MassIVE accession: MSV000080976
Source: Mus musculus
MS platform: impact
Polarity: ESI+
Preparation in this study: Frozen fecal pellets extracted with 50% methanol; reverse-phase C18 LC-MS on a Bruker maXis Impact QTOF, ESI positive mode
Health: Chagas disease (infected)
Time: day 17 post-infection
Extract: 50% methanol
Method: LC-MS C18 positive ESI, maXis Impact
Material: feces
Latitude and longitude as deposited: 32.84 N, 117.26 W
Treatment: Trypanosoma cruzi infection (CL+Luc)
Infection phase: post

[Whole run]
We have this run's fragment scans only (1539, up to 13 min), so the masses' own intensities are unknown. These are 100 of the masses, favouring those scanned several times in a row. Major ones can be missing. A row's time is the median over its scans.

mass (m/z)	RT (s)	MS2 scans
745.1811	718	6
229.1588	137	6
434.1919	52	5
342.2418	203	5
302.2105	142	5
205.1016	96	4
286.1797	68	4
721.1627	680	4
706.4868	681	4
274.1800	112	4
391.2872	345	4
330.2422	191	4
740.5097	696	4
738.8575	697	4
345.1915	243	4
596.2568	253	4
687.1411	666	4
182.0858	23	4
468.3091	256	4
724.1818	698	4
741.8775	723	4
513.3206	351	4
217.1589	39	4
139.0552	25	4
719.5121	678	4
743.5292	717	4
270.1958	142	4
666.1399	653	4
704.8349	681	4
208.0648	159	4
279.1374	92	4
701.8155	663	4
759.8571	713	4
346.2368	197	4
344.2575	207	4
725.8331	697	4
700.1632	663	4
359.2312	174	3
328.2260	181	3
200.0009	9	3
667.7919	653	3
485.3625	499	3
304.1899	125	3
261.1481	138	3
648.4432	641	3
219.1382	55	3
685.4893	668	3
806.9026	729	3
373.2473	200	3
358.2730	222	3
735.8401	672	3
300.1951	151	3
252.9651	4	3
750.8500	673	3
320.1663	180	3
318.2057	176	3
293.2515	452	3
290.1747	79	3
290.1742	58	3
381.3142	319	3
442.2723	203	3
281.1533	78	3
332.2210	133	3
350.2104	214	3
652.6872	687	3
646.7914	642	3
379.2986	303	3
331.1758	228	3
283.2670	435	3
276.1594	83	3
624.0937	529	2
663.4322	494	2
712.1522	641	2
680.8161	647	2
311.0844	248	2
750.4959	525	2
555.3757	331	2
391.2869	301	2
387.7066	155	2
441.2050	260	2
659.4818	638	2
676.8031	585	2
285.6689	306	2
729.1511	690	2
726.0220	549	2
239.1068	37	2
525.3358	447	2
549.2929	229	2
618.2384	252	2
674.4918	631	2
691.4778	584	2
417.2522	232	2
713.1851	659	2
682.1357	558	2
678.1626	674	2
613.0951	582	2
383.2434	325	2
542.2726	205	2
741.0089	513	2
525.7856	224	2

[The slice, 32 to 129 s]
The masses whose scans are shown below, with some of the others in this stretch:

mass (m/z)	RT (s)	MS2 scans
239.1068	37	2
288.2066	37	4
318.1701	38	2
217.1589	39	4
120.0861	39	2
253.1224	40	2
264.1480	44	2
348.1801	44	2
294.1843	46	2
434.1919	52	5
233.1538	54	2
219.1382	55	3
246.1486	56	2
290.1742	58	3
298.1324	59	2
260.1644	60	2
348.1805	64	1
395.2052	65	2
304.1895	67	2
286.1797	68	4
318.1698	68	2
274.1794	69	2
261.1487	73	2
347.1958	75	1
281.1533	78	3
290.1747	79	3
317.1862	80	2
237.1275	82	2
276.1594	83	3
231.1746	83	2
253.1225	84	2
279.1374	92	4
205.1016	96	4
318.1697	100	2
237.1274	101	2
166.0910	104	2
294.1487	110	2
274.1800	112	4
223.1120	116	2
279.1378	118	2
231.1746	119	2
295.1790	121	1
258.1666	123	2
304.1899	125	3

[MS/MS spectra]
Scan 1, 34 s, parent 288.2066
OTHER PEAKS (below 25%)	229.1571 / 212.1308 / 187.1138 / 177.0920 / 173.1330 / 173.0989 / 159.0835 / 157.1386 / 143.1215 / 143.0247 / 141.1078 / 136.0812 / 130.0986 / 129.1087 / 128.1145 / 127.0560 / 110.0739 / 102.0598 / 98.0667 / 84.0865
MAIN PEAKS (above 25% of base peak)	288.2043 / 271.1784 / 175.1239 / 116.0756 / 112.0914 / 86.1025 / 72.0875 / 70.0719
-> Mass differences fit NH3 to 271.1784. Small ions: 127.0560 C10H7+.

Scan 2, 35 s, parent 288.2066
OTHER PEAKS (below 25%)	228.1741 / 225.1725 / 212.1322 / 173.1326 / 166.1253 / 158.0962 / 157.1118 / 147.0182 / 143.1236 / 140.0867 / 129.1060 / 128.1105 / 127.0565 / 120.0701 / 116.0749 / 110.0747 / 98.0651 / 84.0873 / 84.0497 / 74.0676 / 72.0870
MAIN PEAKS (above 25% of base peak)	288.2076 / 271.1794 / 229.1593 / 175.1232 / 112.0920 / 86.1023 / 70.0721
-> Mass differences fit NH3 to 271.1794.

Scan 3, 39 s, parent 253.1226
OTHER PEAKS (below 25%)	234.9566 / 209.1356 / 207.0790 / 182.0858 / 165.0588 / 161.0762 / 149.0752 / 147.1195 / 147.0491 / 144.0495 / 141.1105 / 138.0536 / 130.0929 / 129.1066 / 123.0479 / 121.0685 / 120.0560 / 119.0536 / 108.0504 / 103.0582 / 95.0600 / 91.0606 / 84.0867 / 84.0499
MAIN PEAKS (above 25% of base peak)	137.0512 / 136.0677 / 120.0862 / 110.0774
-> Candidate ion formulas, none certain: C9H21N2O4S+ 0.10.

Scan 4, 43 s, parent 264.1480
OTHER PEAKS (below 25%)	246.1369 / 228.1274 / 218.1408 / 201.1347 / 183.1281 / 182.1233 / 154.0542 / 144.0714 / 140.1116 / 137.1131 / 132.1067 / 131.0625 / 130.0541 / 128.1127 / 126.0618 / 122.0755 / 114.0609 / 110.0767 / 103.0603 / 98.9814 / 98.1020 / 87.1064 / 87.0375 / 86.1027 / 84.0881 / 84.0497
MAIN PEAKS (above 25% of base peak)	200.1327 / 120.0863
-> Mass differences fit H2O to 246.1369, 2 H2O to 228.1274, CH2O2 + H2O to 200.1327. Best ion formula, uncertain: C11H22NO6+. This scan alone may not settle the call. Some main peaks are unassigned, so the spectrum may be mixed.

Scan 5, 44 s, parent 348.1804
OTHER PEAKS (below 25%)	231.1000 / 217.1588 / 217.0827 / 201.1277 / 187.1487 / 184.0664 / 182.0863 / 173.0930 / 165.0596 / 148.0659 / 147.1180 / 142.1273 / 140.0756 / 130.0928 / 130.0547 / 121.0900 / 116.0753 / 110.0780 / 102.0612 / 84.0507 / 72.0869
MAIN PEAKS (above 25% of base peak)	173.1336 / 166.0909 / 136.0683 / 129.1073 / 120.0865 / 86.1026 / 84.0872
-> Small ions: 173.1336 C13H17+, 147.1180 C11H15+.

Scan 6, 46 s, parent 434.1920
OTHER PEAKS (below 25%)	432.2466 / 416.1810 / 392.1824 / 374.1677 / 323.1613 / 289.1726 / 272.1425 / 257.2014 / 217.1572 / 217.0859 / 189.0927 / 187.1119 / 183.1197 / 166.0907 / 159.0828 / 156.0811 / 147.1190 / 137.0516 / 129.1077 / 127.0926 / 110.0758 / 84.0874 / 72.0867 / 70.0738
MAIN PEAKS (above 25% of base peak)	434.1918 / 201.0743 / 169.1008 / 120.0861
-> Mass differences fit H2O to 416.1810, C2H2O to 392.1824. C17H32N5O4S2+; most likely C17H31N5O4S2 as [M+H]+. No structure assigned. This scan alone may not settle the call.

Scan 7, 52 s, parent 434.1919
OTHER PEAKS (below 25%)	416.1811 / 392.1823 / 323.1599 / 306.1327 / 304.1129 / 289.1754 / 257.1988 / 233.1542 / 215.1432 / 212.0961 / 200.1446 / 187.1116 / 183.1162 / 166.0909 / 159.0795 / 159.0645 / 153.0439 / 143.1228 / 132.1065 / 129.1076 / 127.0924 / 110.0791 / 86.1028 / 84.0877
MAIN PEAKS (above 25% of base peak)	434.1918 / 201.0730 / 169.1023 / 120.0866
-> Mass differences fit H2O to 416.1811, C2H2O to 392.1823. C17H32N5O4S2+; most likely C17H31N5O4S2 as [M+H]+. No structure assigned. This scan alone may not settle the call.

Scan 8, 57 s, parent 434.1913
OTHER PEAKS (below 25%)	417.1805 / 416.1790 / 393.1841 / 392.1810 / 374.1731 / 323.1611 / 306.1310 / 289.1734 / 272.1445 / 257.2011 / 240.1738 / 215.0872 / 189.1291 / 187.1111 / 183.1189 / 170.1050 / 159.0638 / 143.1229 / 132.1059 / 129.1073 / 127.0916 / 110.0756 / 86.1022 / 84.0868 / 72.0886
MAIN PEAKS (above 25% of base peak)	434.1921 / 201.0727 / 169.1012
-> Mass differences fit H2O to 416.1790, C2H2O to 392.1810, C2H4O2 to 374.1731. C17H32N5O4S2+; most likely C17H31N5O4S2 as [M+H]+. No structure assigned. This scan alone may not settle the call.

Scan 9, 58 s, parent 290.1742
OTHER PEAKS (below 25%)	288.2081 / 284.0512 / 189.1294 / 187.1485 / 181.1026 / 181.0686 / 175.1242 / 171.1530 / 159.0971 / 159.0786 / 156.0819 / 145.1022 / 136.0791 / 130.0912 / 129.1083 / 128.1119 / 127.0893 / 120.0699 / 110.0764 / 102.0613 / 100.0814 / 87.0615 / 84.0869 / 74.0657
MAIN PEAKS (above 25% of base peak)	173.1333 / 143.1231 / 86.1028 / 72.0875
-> Small ions: 156.0819 C11H10N+, 145.1022 C11H13+.

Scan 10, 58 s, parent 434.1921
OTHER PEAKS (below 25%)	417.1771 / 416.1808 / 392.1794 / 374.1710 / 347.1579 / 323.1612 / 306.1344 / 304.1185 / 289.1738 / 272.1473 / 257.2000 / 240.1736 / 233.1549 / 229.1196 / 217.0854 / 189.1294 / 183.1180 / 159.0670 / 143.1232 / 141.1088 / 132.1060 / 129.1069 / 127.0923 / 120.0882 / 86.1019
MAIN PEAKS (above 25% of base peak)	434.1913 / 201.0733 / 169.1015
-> Mass differences fit H2O to 416.1808, C2H2O to 392.1794, C2H4O2 to 374.1710. C17H32N5O4S2+; most likely C17H31N5O4S2 as [M+H]+. No structure assigned. This scan alone may not settle the call.

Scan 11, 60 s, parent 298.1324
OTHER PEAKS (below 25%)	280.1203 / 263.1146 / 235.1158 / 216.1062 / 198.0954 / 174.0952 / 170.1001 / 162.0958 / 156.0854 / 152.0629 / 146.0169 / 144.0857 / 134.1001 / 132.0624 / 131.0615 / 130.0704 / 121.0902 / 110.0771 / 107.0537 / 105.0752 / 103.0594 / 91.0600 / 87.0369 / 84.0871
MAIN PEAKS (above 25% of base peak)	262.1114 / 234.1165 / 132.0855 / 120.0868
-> Mass differences fit H2O to 280.1203, 2 H2O to 262.1114, CH2O2 + H2O to 234.1165. Best ion formula, uncertain: C14H20NO6+. This scan alone may not settle the call.

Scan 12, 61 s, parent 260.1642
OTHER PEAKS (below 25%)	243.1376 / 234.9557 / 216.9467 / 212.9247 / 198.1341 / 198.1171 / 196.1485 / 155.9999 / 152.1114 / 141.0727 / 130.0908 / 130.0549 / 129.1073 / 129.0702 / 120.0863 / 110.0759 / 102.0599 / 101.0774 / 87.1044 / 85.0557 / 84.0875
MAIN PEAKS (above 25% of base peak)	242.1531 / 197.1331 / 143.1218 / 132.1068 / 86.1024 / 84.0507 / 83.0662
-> Mass differences fit H2O to 242.1531, CH2O2 + H2O to 196.1485. Best ion formula, uncertain: C11H22N3O4+. This scan alone may not settle the call. Some main peaks are unassigned, so the spectrum may be mixed.

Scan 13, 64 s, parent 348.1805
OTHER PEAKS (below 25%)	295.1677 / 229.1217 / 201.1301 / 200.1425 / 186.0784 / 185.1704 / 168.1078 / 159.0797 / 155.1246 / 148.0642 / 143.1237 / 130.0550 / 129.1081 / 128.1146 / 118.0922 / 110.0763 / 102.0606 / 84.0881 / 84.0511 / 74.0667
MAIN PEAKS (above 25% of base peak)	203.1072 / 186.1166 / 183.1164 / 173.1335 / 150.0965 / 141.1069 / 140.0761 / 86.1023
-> Composition C14H26N3O7+; not identified further. This scan alone may not settle the call.

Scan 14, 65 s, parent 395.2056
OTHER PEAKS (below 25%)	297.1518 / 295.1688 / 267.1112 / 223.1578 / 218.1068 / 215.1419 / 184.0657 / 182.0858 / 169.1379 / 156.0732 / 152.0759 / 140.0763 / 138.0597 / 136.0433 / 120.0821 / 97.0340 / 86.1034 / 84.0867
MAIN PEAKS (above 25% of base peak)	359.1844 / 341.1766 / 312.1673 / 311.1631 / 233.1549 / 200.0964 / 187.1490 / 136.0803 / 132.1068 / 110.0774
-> Mass differences fit 2 H2O to 359.1844, 3 H2O to 341.1766, C6H10O5 to 233.1549, C6H12O6 to 215.1419. Best ion formula, uncertain: C16H31N2O9+. This scan alone may not settle the call.

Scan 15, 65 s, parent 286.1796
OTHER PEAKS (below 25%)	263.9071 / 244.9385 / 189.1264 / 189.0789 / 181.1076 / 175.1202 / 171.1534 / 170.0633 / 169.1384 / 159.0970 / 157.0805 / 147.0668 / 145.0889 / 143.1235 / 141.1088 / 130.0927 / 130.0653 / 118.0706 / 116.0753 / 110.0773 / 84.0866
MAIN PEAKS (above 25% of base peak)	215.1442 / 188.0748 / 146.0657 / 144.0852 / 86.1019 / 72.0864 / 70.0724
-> Best ion formula, uncertain: C13H24N3O4+. This ion alone may not settle the call. Some main peaks are unassigned, so the spectrum may be mixed.

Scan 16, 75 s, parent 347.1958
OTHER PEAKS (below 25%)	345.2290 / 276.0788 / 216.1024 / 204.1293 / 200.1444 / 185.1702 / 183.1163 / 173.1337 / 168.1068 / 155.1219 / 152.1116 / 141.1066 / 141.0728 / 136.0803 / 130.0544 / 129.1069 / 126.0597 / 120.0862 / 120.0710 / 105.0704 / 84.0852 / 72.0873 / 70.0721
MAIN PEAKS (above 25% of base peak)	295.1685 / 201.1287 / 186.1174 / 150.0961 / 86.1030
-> Small ions: 173.1337 C13H17+.

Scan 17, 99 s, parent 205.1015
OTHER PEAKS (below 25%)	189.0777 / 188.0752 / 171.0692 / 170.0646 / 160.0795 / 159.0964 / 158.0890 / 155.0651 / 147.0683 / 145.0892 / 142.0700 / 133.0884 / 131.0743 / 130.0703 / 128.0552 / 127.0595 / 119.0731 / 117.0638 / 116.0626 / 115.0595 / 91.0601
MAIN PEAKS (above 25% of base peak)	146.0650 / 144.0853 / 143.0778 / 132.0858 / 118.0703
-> C8H17N2O2S+ fits the precursor's mass; [M+H]+ of C8H16N2O2S. Structure not assigned.

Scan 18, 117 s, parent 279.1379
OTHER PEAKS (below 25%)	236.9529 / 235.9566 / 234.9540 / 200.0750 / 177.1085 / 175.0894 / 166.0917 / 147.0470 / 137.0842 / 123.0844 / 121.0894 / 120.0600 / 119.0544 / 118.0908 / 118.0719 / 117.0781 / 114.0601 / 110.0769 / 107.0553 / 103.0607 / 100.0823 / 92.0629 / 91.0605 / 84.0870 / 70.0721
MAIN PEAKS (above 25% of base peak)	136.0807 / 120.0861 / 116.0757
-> Best ion formula, uncertain: C14H19N2O4+. This scan alone may not settle the call. Some main peaks are unassigned, so the spectrum may be mixed.

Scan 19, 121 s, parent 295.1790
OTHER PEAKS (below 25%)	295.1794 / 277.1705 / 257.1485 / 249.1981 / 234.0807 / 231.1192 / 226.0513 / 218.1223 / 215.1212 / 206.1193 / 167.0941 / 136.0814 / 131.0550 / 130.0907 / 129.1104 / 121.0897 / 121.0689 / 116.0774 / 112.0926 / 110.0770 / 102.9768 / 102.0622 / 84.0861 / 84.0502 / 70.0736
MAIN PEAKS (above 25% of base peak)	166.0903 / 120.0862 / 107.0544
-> Mass differences fit H2O to 277.1705. Candidate ion formulas, none certain: C11H27N4O3S+ 0.13.

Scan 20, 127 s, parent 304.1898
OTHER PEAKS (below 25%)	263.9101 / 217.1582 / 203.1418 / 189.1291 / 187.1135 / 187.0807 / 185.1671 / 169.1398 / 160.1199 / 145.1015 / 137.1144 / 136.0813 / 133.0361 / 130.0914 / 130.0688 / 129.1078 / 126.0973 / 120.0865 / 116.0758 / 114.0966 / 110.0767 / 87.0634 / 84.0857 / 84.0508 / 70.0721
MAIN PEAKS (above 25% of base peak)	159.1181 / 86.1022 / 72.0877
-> Best ion formula, uncertain: C13H26N3O5+. The call may need more than this one scan.
Ranked candidates for C13H25N3O5 [M+H]+:
  Thr-Ala-Leu, CC(C)CC(NC(=O)C(C)NC(=O)C(N)C(C)O)C(=O)O 0.06
  Thr-Ala-Ile, CCC(C)C(NC(=O)C(C)NC(=O)C(N)C(C)O)C(=O)O 0.05
  none of these 0.89

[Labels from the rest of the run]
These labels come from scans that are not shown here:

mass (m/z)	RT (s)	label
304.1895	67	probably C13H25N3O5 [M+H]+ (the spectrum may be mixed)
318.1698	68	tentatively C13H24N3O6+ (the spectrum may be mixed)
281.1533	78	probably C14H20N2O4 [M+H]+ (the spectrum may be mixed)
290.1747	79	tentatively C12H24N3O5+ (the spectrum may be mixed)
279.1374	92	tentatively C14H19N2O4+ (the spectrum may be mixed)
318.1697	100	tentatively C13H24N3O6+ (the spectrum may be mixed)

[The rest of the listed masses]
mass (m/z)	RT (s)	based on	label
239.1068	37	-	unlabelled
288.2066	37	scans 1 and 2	unlabelled
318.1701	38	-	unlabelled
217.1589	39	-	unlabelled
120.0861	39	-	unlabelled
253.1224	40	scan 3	unlabelled
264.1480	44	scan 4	tentatively C11H22NO6+ (the spectrum may be mixed)
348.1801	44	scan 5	unlabelled
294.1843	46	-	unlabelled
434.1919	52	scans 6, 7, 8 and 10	probably C17H31N5O4S2 [M+H]+
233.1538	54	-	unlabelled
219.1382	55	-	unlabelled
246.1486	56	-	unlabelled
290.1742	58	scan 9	unlabelled
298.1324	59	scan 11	tentatively C14H20NO6+
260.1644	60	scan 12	tentatively C11H22N3O4+ (the spectrum may be mixed)
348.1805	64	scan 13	probably C14H26N3O7+
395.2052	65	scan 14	tentatively C16H31N2O9+
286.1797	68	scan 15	tentatively C13H24N3O4+ (the spectrum may be mixed)
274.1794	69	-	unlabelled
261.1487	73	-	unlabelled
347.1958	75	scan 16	unlabelled
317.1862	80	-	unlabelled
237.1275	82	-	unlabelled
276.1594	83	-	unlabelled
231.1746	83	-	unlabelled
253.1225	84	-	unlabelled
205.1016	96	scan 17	probably C8H16N2O2S [M+H]+
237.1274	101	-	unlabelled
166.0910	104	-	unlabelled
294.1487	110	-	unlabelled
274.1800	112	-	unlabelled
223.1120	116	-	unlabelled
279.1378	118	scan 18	tentatively C14H19N2O4+ (the spectrum may be mixed)
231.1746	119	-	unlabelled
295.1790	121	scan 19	unlabelled
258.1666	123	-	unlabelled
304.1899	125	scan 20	tentatively C13H26N3O5+